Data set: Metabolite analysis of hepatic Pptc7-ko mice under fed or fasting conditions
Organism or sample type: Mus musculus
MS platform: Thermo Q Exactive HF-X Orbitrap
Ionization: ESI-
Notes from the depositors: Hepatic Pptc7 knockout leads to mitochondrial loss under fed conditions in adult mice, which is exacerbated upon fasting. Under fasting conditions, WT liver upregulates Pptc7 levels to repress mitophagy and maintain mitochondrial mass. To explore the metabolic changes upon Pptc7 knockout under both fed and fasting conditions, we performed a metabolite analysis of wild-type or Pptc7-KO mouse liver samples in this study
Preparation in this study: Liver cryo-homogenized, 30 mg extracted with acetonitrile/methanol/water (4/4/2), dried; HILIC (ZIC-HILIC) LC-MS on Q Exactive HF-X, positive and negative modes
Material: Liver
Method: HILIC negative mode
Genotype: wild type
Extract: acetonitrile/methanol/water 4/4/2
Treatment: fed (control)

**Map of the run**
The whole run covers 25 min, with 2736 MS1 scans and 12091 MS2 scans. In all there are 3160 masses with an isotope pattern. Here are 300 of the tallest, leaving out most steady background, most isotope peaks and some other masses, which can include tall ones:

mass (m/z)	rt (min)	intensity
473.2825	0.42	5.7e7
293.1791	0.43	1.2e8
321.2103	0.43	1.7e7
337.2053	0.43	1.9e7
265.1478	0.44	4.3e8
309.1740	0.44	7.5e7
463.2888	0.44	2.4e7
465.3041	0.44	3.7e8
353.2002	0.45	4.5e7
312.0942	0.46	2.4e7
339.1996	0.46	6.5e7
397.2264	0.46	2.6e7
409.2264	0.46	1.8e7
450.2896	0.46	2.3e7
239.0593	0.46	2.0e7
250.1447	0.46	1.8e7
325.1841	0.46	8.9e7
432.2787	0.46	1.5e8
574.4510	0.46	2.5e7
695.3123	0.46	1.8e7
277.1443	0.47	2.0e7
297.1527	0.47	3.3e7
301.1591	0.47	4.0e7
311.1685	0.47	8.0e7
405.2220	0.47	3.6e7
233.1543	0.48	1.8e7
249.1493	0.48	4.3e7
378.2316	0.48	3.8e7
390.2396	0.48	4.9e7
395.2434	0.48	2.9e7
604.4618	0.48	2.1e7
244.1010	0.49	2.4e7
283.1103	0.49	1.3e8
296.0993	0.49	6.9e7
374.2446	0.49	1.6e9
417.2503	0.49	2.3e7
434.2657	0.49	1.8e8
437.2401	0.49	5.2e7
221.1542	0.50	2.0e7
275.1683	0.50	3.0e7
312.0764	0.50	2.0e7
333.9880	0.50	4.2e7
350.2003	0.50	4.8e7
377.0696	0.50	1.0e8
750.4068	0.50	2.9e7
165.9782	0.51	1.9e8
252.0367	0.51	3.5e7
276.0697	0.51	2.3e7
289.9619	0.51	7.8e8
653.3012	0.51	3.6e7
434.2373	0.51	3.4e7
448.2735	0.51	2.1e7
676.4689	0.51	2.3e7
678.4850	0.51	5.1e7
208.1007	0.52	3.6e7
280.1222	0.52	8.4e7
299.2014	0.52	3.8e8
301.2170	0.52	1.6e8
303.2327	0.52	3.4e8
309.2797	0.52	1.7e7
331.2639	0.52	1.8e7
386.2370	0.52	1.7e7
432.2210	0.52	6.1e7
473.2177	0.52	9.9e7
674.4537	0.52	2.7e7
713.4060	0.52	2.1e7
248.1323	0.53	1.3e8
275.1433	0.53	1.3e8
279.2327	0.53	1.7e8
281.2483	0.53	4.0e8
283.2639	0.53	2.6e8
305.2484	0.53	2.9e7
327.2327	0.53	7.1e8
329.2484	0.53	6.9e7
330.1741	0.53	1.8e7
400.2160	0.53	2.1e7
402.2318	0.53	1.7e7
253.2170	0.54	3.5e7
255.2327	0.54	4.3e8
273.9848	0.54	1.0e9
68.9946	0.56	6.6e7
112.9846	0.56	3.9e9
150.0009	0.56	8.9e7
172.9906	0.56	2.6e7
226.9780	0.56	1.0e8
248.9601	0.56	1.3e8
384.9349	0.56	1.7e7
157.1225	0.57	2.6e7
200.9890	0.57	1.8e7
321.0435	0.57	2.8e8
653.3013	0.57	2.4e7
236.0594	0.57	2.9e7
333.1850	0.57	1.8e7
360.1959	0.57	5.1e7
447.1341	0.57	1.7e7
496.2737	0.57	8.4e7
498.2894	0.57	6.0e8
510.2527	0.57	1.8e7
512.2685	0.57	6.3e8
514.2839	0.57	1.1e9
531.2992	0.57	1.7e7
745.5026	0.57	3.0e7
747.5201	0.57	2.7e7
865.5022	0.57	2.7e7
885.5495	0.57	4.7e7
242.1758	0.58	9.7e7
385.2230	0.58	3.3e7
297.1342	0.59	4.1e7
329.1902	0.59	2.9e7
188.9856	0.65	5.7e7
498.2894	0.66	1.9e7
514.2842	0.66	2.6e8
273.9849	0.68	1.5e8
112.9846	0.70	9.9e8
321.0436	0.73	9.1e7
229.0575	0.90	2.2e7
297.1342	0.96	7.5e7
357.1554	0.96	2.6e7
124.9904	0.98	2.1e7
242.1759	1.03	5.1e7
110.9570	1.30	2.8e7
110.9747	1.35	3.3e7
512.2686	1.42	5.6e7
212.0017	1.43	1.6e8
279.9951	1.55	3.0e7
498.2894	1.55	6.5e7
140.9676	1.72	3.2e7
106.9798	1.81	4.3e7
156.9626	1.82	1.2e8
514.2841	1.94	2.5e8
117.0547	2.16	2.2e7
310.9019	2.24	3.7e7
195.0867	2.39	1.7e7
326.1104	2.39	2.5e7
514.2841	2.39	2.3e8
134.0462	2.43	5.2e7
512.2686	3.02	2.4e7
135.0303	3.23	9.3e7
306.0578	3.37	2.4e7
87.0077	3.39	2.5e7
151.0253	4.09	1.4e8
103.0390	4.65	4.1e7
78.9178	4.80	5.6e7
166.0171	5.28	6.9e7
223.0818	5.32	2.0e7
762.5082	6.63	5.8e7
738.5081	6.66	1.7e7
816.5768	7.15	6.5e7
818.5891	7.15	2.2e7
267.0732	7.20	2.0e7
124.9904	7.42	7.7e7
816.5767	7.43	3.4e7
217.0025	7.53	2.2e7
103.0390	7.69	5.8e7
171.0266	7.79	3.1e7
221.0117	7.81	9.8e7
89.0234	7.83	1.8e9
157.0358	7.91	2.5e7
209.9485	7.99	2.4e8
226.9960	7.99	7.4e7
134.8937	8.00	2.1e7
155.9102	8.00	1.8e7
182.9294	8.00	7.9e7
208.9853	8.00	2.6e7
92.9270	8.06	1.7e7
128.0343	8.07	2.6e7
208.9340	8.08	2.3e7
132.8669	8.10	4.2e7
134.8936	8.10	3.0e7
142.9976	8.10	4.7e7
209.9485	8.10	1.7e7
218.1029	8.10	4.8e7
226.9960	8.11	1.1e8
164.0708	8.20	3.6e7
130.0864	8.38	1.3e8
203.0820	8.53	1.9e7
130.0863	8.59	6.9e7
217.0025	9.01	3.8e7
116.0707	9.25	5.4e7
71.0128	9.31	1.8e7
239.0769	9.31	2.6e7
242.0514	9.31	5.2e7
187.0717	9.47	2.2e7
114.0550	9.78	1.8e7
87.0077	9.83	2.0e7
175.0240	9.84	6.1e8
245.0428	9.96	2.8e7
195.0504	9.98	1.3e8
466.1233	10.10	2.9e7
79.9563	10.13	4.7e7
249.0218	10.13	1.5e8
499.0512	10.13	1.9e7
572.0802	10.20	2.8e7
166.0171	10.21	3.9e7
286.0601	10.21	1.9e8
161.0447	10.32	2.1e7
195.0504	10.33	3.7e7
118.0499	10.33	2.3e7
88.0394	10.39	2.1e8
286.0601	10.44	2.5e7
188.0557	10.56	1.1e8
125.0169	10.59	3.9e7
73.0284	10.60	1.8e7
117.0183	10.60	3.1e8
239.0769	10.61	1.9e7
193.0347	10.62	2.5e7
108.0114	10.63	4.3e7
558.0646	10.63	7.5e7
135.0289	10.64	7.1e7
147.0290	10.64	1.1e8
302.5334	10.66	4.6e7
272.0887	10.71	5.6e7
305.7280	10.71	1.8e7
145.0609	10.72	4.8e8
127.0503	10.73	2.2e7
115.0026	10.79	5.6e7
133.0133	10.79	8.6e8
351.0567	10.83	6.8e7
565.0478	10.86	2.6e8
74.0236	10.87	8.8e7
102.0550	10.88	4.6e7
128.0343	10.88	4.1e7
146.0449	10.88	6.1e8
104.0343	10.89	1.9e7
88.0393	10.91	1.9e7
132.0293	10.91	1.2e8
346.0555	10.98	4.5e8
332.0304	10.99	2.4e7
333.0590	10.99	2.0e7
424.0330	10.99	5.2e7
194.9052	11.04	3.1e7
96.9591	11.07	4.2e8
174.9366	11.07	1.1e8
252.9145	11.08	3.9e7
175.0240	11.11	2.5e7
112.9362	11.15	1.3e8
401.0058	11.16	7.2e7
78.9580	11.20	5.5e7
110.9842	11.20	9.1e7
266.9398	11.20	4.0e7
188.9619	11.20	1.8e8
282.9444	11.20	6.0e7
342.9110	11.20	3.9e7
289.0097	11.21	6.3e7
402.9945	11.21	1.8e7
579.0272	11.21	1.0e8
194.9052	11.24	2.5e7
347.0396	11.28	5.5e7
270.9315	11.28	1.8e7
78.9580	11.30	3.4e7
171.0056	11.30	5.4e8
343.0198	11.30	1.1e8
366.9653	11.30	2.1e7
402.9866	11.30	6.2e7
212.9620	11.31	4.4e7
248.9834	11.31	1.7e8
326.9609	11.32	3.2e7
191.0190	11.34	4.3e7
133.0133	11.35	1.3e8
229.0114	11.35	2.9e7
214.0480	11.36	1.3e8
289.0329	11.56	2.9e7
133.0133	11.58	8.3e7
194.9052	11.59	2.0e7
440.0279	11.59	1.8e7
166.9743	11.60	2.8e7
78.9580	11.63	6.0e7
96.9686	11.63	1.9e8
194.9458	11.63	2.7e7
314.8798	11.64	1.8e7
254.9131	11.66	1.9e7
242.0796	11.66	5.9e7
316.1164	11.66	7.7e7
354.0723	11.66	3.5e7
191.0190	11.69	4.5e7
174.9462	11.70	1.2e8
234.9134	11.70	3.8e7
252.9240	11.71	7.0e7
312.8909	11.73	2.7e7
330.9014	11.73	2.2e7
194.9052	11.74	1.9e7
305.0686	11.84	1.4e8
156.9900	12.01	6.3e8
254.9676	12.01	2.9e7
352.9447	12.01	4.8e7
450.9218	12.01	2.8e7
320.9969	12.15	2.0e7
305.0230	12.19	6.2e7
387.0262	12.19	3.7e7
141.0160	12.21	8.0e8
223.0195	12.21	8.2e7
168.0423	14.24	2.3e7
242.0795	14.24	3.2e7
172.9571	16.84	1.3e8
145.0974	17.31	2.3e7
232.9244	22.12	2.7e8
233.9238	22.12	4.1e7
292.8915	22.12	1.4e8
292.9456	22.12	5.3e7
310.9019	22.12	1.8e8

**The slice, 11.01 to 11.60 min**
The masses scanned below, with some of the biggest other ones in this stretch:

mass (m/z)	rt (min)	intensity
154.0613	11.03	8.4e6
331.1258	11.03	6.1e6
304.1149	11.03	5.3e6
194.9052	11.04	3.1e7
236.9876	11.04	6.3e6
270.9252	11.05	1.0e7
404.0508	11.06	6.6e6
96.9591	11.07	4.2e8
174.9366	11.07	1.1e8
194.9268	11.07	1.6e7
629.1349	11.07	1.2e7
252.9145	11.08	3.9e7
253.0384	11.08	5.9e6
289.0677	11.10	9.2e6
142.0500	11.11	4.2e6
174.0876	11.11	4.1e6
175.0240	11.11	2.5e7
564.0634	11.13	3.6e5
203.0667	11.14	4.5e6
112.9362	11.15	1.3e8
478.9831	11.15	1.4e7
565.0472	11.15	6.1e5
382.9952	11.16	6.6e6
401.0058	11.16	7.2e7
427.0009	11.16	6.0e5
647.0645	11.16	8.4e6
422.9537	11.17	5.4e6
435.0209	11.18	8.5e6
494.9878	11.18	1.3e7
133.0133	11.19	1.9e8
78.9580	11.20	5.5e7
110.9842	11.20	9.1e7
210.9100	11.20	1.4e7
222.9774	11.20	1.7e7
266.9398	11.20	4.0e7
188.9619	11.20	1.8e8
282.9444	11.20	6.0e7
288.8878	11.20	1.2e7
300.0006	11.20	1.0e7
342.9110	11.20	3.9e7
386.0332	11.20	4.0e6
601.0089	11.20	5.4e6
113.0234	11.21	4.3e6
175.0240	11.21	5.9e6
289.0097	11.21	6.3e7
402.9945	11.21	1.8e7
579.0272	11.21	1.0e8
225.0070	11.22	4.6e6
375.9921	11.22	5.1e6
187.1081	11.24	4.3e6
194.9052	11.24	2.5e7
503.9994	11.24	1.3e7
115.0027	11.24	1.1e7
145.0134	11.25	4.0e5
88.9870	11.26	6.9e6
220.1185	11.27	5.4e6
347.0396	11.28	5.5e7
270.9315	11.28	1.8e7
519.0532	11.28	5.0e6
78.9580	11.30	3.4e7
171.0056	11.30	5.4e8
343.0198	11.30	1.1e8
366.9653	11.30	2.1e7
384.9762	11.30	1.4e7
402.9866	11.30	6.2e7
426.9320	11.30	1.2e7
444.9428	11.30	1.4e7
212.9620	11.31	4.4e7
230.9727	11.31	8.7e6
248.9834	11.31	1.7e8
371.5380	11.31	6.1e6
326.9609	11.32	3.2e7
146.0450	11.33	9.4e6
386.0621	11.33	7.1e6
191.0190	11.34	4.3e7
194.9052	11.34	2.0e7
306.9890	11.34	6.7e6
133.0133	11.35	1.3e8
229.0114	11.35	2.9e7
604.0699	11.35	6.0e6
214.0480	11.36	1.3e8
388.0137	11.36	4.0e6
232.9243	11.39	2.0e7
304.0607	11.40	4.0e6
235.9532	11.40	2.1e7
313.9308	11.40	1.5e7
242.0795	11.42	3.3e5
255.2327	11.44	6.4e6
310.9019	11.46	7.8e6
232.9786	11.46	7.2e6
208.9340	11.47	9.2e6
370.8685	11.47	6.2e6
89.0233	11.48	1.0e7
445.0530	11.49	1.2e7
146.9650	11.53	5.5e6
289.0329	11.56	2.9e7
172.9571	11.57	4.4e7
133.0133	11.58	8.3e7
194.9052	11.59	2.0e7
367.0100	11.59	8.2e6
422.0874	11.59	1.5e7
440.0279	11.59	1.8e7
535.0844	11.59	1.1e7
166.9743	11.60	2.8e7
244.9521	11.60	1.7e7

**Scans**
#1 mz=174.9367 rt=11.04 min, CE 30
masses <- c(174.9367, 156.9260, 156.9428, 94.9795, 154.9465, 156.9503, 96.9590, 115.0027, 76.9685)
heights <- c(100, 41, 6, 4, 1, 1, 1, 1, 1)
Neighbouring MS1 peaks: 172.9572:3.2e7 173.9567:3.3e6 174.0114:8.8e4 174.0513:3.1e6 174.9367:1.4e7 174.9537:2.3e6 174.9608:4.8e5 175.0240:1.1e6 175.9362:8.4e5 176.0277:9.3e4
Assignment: Likely inorganic or metal-containing ion. (p = 0.80)

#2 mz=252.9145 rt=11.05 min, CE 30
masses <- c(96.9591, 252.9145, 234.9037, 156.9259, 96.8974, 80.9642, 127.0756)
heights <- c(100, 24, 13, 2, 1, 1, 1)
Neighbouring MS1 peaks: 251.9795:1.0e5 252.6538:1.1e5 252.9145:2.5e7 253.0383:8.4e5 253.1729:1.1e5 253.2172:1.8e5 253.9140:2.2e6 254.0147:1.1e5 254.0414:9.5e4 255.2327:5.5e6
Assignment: Likely inorganic or metal-containing ion. (p = 0.80)

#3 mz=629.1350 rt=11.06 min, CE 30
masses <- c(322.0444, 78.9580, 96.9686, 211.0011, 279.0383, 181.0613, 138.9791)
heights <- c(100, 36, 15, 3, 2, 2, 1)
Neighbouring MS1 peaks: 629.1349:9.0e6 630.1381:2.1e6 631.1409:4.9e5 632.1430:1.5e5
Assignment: Ranked ion formulas (unconfirmed): C20H30N4O17P-, score 0.58. The first would be C20H31N4O17P as [M-H]-. If C20H30N4O17P-: assigned product ions: 96.9686 H2O4P-, 78.9580 O3P-. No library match.

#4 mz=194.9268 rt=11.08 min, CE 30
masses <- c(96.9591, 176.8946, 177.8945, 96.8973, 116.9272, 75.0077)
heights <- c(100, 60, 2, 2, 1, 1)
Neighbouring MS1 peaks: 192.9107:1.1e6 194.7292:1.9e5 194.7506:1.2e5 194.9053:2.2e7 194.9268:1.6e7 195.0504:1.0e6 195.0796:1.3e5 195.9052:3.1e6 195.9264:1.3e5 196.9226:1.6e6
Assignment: Likely inorganic or metal-containing ion. (p = 0.80) The spectrum may be mixed.

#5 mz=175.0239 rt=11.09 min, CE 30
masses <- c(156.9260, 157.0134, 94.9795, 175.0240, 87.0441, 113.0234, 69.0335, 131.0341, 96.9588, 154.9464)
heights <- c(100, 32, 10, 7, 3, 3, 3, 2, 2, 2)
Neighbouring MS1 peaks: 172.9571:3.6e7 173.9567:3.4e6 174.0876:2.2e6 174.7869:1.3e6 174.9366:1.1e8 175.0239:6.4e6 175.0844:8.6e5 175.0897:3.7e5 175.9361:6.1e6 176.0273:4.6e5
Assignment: Ion formula C6H7O6-; adduct and structure open. The spectrum may be mixed.

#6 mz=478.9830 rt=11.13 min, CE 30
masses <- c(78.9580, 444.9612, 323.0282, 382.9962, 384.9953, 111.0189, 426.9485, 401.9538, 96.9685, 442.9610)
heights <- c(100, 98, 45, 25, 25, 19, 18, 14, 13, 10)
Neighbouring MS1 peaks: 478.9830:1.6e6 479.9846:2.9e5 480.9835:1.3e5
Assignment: Likely inorganic or metal-containing ion. (p = 0.80)

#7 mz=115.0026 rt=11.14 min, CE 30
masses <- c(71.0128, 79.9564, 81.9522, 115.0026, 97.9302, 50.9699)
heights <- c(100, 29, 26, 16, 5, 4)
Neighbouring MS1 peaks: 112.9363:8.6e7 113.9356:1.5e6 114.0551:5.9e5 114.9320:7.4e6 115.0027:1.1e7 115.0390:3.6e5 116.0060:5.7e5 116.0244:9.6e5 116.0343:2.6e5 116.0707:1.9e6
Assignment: Likely formula C4H4O4 ([M-H]-, ion C4H3O4-). (p = 0.86).
Peak formulas, by exact mass: 115.0026: precursor; 71.0128: C3H3O2- (loss of CO2)
Chance of each structure for C4H4O4 [M-H]-: 31% Fumaric acid, O=C(O)C=CC(=O)O; 4% 2-methyl-3-oxooxirane-2-carboxylic acid, CC1(C(=O)O)OC1=O; 4% 3-hydroxy-4-oxobut-2-enoic acid, O=CC(O)=CC(=O)O; 61% none of these

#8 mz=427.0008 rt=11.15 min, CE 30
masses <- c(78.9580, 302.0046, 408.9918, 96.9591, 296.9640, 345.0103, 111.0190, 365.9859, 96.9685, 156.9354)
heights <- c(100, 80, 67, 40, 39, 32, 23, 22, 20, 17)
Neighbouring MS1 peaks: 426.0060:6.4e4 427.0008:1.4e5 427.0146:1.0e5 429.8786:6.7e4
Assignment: Likely inorganic or metal-containing ion. (p = 0.80)

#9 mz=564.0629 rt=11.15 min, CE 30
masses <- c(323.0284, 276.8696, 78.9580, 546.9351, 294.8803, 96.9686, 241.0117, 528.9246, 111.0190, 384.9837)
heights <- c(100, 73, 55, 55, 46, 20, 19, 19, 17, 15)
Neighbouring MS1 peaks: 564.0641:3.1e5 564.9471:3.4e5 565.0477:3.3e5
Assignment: [M-H]- of C15H25N3O16P2; a weak lead is NC1C(CO)OC(OP(=O)(O)OP(=O)(O)OCC2OC(n3ccc(=O)[nH]c3=O)C(O)C2O)C(O)C1O or something close to it. Much of the strong signal is not assigned to this ion.

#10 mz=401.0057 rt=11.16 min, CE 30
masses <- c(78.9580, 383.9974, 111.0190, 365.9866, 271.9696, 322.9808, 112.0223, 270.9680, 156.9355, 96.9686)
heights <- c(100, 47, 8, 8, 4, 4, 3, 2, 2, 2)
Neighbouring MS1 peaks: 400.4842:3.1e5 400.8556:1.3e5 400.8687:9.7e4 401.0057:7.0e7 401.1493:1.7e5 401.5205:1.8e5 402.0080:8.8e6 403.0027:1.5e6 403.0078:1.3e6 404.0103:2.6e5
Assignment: Likely inorganic or metal-containing ion. (p = 0.80)

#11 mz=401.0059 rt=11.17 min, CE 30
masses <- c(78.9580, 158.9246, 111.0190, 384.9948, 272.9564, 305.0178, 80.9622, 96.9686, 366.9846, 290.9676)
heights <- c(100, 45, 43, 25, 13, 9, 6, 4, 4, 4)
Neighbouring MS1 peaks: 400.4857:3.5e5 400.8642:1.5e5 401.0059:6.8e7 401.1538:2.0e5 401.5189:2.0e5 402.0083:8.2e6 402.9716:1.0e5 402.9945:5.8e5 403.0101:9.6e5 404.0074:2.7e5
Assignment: Likely inorganic or metal-containing ion. (p = 0.80)

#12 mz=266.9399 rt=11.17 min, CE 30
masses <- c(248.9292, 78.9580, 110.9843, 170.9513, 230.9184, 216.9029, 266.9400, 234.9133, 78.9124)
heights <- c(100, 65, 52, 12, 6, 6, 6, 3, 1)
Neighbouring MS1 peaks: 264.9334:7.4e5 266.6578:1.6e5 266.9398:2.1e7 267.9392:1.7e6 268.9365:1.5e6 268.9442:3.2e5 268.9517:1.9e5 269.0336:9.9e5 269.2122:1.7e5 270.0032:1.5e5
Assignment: Likely inorganic or metal-containing ion. (p = 0.80)

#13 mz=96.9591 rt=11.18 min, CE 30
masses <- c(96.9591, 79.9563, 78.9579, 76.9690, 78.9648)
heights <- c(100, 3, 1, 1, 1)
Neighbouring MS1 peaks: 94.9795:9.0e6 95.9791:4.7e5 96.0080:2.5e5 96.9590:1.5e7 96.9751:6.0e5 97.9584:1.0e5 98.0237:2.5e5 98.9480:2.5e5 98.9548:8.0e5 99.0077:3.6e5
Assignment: Likely inorganic or metal-containing ion. (p = 0.80)

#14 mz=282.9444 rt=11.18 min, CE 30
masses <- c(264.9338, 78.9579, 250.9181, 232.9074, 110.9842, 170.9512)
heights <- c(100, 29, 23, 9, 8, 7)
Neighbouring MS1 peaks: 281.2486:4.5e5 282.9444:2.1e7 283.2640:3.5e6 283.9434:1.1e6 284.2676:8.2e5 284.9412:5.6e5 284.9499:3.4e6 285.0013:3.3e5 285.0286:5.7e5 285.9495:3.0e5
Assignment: Likely inorganic or metal-containing ion. (p = 0.80)

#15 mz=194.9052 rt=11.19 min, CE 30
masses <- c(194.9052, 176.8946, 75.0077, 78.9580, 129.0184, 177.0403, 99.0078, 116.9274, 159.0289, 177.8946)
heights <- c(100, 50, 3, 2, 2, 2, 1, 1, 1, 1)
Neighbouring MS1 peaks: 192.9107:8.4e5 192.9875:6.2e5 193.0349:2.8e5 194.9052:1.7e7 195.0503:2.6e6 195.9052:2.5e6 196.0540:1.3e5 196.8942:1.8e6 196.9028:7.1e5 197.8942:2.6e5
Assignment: Likely inorganic or metal-containing ion. A better scan would help confirm this. (p = 0.78)

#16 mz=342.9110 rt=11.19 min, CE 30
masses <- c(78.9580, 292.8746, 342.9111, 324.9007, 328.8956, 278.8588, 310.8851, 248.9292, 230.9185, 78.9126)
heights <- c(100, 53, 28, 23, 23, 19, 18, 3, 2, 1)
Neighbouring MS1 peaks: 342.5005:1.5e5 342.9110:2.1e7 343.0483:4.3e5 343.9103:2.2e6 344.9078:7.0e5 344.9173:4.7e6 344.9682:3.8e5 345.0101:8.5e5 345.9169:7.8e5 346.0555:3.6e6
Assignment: Likely inorganic or metal-containing ion. (p = 0.80)

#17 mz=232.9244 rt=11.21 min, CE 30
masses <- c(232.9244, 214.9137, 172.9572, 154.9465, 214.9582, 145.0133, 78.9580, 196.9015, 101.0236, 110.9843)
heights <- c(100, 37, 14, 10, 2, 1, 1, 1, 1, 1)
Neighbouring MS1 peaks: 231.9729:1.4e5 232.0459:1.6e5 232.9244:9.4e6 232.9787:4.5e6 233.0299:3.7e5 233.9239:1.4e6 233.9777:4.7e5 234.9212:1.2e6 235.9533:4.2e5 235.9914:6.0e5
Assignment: Likely inorganic or metal-containing ion. (p = 0.80)

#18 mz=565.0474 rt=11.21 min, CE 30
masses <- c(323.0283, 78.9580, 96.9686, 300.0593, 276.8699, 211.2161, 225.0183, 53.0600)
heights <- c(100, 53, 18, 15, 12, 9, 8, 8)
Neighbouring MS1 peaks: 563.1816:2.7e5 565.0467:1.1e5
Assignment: [M-H]- of C15H24N2O17P2; probably Uridine diphosphate glucose, O=c1nc(O)ccn1C1OC(COP(=O)(O)OP(=O)(O)OC2OC(CO)C(O)C(O)C2O)C(O)C1O or a near isomer. (p = 0.72). Class: Pyrimidine nucleotides.
Peak formulas, by exact mass: 323.0283: C7H17O10P2-; 96.9686: H2O4P-; 78.9580: O3P-

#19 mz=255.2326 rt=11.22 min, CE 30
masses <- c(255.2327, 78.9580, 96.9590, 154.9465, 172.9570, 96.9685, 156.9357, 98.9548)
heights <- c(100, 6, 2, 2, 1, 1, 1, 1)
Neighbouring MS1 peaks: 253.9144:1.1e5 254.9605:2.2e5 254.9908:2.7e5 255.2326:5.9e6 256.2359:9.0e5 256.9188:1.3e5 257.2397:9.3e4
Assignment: Tentative composition C16H31O2-.

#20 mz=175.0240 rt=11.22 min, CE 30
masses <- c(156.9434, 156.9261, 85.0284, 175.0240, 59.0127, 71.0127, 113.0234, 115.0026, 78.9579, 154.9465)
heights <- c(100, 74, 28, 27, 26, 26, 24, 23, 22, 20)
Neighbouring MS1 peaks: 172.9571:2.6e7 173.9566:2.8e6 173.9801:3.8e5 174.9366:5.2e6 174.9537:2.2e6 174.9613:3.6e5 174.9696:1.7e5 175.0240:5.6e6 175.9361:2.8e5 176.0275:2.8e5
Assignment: Tentative composition C6H7O6-. The spectrum may be mixed.

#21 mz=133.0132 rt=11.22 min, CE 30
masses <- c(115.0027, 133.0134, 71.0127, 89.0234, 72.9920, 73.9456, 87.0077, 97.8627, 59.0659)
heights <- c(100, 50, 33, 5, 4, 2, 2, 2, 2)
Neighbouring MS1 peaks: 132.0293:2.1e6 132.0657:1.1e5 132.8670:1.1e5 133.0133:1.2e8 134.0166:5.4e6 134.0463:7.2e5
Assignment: [M-H]- of C4H6O5; probably Malic acid, O=C(O)CC(O)C(=O)O or a near isomer. (p = 0.82).
Peak formulas, by exact mass: 133.0134: precursor; 115.0027: C4H3O4- (loss of H2O); 89.0234: C3H5O3- (loss of CO2); 71.0127: C3H3O2- (loss of CH2O3)
Chance of each structure for C4H6O5 [M-H]-: 36% Malic acid, O=C(O)CC(O)C(=O)O; 9% 2,3-dihydroxy-4-oxobutanoic acid, O=CC(O)C(O)C(=O)O; 8% 2,4,4-trihydroxybut-3-enoic acid, O=C(O)C(O)C=C(O)O; 4% 3,4,4-trihydroxybut-2-enoic acid, O=C(O)C=C(O)C(O)O; 43% none of these

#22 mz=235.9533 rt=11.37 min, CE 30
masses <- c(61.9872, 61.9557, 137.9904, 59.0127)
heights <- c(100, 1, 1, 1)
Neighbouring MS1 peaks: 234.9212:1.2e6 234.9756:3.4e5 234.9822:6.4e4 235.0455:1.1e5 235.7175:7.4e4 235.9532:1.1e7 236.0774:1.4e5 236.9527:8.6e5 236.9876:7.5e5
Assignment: Likely inorganic or metal-containing ion. (p = 0.80)

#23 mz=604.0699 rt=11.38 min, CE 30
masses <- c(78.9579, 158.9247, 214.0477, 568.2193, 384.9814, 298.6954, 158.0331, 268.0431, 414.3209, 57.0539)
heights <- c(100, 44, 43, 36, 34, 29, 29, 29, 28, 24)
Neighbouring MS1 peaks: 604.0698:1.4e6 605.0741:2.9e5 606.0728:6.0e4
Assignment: [M-H]- of C16H25N5O16P2; a weak lead is Guanosine diphosphate mannose, Nc1nc2c(ncn2C2OC(COP(=O)(O)OP(=O)(O)OC3OC(CO)C(O)C(O)C3O)C(O)C2O)c(=O)[nH]1 or something close to it. (p = 0.55).
Peak formulas, by exact mass: 384.9814: C9H11N2O11P2-; 78.9579: O3P-

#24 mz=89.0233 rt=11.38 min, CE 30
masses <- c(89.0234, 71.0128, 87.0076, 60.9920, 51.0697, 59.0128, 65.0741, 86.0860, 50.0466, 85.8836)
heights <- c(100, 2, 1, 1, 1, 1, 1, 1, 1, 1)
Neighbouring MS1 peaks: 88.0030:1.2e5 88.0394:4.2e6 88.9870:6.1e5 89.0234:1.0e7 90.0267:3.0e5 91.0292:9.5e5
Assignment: Likely formula C3H6O3 ([M-H]-, ion C3H5O3-).

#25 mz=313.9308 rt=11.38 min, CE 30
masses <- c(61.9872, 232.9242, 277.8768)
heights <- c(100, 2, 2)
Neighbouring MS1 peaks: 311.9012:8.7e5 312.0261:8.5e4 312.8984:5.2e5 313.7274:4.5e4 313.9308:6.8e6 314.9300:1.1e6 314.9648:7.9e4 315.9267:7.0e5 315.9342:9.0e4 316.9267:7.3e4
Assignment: Likely inorganic or metal-containing ion. (p = 0.80)

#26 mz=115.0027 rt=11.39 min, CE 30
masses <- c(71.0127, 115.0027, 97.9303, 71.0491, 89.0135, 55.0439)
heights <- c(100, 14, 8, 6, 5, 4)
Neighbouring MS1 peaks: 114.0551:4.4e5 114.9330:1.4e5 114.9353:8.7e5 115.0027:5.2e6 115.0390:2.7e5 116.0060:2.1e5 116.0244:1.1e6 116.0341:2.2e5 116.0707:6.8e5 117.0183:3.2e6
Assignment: Mass differences fit CO2 to 71.0127. No confident formula. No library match.

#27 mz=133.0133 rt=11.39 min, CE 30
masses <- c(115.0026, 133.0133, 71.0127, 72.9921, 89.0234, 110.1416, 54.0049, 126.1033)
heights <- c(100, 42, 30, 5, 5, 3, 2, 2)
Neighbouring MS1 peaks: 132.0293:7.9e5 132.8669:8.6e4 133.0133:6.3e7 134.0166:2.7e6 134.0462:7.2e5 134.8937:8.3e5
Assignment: [M-H]- of C4H6O5; probably Malic acid, O=C(O)CC(O)C(=O)O or a near isomer. (p = 0.82).
Peak formulas, by exact mass: 133.0133: precursor; 115.0026: C4H3O4- (loss of H2O); 89.0234: C3H5O3- (loss of CO2); 72.9921: C2HO3- (loss of C2H4O2); 71.0127: C3H3O2- (loss of CH2O3)
Chance of each structure for C4H6O5 [M-H]-: 36% Malic acid, O=C(O)CC(O)C(=O)O; 9% 2,3-dihydroxy-4-oxobutanoic acid, O=CC(O)C(O)C(=O)O; 8% 2,4,4-trihydroxybut-3-enoic acid, O=C(O)C(O)C=C(O)O; 4% 3,4,4-trihydroxybut-2-enoic acid, O=C(O)C=C(O)C(O)O; 43% none of these

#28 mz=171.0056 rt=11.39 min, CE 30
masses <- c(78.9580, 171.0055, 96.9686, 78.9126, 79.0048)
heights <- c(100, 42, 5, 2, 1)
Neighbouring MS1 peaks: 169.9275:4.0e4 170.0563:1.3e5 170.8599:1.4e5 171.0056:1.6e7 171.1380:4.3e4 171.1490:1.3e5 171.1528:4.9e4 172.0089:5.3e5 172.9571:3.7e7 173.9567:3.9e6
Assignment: [M-H]- of C3H9O6P, probably Glycerol 3-phosphate, O=P(O)(O)OCC(O)CO. (p = 0.74). Class: Glycerophospholipids.
Peak formulas, by exact mass: 171.0055: precursor; 96.9686: H2O4P- dihydrogen phosphate; 78.9580: O3P- metaphosphate
Chance of each structure for C3H9O6P [M-H]-: 74% Glycerol 3-phosphate, O=P(O)(O)OCC(O)CO; 6% Glycerol 2-phosphate, O=P(O)(O)OC(CO)CO; 20% none of these

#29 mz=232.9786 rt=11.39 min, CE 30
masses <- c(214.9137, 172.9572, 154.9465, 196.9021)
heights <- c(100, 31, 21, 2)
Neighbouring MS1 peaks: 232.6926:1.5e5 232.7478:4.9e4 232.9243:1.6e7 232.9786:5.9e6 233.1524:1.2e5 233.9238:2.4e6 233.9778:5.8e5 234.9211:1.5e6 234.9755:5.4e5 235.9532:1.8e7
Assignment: Likely inorganic or metal-containing ion. (p = 0.80) The spectrum may be mixed.

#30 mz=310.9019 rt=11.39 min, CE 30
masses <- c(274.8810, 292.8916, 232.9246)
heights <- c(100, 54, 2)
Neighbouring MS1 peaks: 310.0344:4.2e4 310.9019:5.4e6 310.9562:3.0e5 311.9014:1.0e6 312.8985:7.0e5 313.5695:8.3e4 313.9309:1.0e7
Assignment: Likely inorganic or metal-containing ion. A better scan would help confirm this. (p = 0.78)

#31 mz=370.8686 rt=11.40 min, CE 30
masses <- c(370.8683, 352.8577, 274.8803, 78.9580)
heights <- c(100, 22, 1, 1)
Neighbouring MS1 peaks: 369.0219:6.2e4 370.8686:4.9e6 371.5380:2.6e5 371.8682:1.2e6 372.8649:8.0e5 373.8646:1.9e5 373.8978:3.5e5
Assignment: Likely inorganic or metal-containing ion. A better scan would help confirm this. (p = 0.78)

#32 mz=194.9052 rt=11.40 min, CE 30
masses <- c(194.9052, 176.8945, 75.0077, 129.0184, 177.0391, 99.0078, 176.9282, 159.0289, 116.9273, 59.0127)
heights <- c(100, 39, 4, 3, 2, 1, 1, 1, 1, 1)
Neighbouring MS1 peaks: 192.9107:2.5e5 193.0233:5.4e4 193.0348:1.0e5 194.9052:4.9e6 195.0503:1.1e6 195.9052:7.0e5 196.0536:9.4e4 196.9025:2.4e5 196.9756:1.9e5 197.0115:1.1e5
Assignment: Likely inorganic or metal-containing ion. A better scan would help confirm this. (p = 0.78)

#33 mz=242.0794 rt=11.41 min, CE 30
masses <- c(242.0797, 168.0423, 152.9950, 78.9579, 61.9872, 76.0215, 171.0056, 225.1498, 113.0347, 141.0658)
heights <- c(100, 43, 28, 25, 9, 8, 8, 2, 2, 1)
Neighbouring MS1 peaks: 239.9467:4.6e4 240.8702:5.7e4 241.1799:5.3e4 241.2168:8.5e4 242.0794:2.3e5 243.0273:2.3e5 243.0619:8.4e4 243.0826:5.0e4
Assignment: No confident formula. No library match.

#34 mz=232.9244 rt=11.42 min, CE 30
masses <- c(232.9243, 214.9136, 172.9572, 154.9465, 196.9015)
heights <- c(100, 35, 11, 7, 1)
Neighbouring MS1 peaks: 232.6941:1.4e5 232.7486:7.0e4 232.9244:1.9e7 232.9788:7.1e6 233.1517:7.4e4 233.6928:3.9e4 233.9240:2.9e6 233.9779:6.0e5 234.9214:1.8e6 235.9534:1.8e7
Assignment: Likely inorganic or metal-containing ion. (p = 0.80)

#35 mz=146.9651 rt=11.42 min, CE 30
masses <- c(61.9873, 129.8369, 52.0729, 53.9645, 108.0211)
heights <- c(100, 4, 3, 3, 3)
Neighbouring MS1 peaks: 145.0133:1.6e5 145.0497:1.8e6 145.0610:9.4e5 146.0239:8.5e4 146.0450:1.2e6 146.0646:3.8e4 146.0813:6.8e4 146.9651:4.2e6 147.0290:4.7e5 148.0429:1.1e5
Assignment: Likely inorganic or metal-containing ion. (p = 0.65)

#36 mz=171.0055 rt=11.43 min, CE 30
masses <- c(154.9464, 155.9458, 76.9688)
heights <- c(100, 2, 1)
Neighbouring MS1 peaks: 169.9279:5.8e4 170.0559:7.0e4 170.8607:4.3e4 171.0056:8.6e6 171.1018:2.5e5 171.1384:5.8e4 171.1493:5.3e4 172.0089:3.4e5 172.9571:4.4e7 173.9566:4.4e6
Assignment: Likely inorganic or metal-containing ion. (p = 0.80)

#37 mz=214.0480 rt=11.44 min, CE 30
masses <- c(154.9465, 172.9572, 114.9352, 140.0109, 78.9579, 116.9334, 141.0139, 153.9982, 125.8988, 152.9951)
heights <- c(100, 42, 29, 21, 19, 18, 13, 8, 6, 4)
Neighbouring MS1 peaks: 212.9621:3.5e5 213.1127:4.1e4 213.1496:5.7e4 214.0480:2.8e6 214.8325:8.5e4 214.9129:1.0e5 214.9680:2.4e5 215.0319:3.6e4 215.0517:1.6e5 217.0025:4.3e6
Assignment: Tentative composition C5H13NO6P-. Much of the strong signal is not assigned to this ion.

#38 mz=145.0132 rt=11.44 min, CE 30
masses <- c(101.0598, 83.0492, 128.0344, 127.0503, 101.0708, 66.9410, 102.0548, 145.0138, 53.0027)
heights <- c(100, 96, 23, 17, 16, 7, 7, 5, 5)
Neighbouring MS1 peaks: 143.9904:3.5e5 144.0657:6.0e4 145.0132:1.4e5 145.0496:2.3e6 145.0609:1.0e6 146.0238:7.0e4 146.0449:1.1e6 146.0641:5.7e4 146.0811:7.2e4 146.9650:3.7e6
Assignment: Ion formula C5H5O5-; adduct and structure open. Much of the strong signal is not assigned to this ion. The spectrum may be mixed.

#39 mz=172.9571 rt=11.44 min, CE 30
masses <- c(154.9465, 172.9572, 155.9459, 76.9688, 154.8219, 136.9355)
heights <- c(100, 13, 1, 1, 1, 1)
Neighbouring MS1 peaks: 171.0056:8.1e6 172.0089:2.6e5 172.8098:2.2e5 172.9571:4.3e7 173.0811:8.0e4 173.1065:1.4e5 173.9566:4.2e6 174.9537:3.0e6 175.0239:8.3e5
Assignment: Likely inorganic or metal-containing ion. (p = 0.80)

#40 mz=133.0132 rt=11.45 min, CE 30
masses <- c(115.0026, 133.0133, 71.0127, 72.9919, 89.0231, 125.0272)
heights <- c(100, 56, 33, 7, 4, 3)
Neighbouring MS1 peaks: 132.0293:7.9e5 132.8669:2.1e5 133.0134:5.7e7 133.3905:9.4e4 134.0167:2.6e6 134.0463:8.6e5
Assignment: [M-H]- of C4H6O5; probably Malic acid, O=C(O)CC(O)C(=O)O or a near isomer. (p = 0.82).
Peak formulas, by exact mass: 133.0133: precursor; 115.0026: C4H3O4- (loss of H2O); 72.9919: C2HO3- (loss of C2H4O2); 71.0127: C3H3O2- (loss of CH2O3)
Chance of each structure for C4H6O5 [M-H]-: 36% Malic acid, O=C(O)CC(O)C(=O)O; 9% 2,3-dihydroxy-4-oxobutanoic acid, O=CC(O)C(O)C(=O)O; 8% 2,4,4-trihydroxybut-3-enoic acid, O=C(O)C(O)C=C(O)O; 4% 3,4,4-trihydroxybut-2-enoic acid, O=C(O)C=C(O)C(O)O; 43% none of these

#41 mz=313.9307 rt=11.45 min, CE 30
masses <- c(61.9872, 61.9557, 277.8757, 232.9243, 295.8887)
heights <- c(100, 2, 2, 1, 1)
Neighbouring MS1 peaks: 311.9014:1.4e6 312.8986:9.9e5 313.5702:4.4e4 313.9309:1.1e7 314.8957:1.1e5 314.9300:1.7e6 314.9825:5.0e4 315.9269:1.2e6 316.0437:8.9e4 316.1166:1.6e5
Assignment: Likely inorganic or metal-containing ion. (p = 0.80)

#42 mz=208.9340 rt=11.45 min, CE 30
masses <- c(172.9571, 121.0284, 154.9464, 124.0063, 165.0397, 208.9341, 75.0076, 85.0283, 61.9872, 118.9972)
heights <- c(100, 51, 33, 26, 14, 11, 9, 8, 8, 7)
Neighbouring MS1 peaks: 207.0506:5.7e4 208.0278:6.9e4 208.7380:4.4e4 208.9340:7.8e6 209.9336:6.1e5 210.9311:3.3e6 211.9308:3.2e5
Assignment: Likely metal adduct ion. (p = 0.69)

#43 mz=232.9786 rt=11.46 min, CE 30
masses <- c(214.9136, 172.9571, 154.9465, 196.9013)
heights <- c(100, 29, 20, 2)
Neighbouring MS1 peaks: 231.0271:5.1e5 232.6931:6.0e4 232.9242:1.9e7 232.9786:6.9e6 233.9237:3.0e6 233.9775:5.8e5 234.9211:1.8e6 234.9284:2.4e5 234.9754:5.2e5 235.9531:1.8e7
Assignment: Likely inorganic or metal-containing ion. (p = 0.80) The spectrum may be mixed.

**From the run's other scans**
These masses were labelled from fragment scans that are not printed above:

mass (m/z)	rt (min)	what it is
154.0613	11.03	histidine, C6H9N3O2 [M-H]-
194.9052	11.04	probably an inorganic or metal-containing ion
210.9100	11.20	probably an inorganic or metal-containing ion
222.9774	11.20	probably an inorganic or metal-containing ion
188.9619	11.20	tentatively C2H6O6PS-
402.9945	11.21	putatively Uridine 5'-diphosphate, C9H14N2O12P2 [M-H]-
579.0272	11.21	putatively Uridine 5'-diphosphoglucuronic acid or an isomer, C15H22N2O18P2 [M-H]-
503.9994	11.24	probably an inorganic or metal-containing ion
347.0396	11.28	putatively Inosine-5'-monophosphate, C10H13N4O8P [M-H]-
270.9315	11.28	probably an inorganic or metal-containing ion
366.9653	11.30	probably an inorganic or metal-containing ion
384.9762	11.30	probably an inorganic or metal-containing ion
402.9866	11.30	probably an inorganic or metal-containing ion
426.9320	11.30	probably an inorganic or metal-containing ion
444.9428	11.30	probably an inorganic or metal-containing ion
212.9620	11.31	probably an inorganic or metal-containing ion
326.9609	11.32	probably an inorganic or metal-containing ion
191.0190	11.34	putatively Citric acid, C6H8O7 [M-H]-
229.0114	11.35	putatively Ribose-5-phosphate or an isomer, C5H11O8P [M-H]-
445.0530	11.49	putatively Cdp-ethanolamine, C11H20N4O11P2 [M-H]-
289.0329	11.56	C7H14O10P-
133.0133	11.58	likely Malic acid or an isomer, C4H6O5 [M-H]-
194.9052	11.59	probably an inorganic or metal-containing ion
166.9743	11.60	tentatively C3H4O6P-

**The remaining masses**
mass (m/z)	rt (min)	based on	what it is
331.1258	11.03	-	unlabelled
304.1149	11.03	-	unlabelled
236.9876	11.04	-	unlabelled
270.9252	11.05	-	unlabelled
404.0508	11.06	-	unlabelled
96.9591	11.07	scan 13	probably an inorganic or metal-containing ion
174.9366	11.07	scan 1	probably an inorganic or metal-containing ion
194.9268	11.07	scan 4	probably an inorganic or metal-containing ion
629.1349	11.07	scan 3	unlabelled
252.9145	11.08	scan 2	probably an inorganic or metal-containing ion
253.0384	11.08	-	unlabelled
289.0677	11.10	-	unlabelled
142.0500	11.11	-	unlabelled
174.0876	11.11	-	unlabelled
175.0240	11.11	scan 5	probably C6H7O6- (the spectrum may be mixed)
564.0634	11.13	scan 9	tentatively NC1C(CO)OC(OP(=O)(O)OP(=O)(O)OCC2OC(n3ccc(=O)[nH]c3=O)C(O)C2O)C(O)C1O or an isomer, C15H25N3O16P2 [M-H]- (the spectrum may be mixed)
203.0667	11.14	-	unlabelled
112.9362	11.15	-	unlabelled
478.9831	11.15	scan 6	probably an inorganic or metal-containing ion
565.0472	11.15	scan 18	likely Uridine diphosphate glucose or an isomer, C15H24N2O17P2 [M-H]-
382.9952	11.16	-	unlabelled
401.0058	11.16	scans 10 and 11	probably an inorganic or metal-containing ion
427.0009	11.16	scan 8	probably an inorganic or metal-containing ion
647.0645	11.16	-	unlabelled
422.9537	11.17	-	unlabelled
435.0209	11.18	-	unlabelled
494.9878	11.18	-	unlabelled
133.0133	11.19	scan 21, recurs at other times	likely Malic acid or an isomer, C4H6O5 [M-H]- (perhaps background, or a peak's tail)
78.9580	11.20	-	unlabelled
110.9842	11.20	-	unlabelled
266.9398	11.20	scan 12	probably an inorganic or metal-containing ion
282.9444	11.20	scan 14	probably an inorganic or metal-containing ion
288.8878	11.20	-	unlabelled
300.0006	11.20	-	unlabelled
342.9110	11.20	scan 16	probably an inorganic or metal-containing ion
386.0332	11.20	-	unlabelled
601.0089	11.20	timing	probably [M+Na-2H]- of the molecule that gives 579.0272 (putatively Uridine 5'-diphosphoglucuronic acid or an isomer)
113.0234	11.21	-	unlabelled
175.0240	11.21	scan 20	tentatively C6H7O6- (the spectrum may be mixed)
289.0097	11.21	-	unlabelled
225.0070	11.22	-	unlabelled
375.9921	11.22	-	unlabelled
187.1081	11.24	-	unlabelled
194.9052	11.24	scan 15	probably an inorganic or metal-containing ion
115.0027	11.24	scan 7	probably C4H4O4 [M-H]-
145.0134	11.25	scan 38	probably C5H5O5- (the spectrum may be mixed)
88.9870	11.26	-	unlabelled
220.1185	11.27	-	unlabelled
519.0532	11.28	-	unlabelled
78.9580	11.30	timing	probably an in-source fragment of the molecule that gives 171.0056 (likely Glycerol 3-phosphate)
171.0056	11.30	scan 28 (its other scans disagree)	likely Glycerol 3-phosphate, C3H9O6P [M-H]-
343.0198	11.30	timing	probably [2M-H]- of the molecule that gives 171.0056 (likely Glycerol 3-phosphate)
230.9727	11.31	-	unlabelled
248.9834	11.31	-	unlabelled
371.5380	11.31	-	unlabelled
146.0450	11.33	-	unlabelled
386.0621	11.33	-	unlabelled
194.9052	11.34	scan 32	probably an inorganic or metal-containing ion
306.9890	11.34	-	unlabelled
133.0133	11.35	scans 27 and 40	likely Malic acid or an isomer, C4H6O5 [M-H]-
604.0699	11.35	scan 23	tentatively Guanosine diphosphate mannose or an isomer, C16H25N5O16P2 [M-H]-
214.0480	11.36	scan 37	tentatively C5H13NO6P- (the spectrum may be mixed)
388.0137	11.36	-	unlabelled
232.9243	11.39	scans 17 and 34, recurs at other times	probably an inorganic or metal-containing ion (perhaps background, or a peak's tail)
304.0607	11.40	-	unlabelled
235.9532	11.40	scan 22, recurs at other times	probably an inorganic or metal-containing ion (perhaps background, or a peak's tail)
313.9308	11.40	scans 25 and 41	probably an inorganic or metal-containing ion
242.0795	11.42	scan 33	unlabelled
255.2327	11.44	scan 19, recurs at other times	tentatively C16H31O2- (perhaps background, or a peak's tail)
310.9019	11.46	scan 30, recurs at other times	probably an inorganic or metal-containing ion (perhaps background, or a peak's tail)
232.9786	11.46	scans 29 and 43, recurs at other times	probably an inorganic or metal-containing ion (perhaps background, or a peak's tail)
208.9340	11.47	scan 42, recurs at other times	probably a metal adduct ion (perhaps background, or a peak's tail)
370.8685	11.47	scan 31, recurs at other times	probably an inorganic or metal-containing ion (perhaps background, or a peak's tail)
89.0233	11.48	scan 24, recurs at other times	probably C3H6O3 [M-H]- (perhaps background, or a peak's tail)
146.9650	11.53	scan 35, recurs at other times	probably an inorganic or metal-containing ion (perhaps background, or a peak's tail)
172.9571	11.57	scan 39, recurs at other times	probably an inorganic or metal-containing ion (perhaps background, or a peak's tail)
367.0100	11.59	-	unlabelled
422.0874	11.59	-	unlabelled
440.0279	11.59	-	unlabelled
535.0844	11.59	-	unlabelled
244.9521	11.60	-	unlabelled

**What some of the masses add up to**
- At 11.21 min, 2 masses probably come from one molecule, putatively Uridine 5'-diphosphoglucuronic acid or an isomer (C15H22N2O18P2): 579.0272 [M-H]- and 601.0089 [M+Na-2H]-.
- At 11.30 min, 3 masses probably come from one molecule, likely Glycerol 3-phosphate (C3H9O6P): 171.0056 [M-H]-, 343.0198 [2M-H]- and 78.9580 fragment.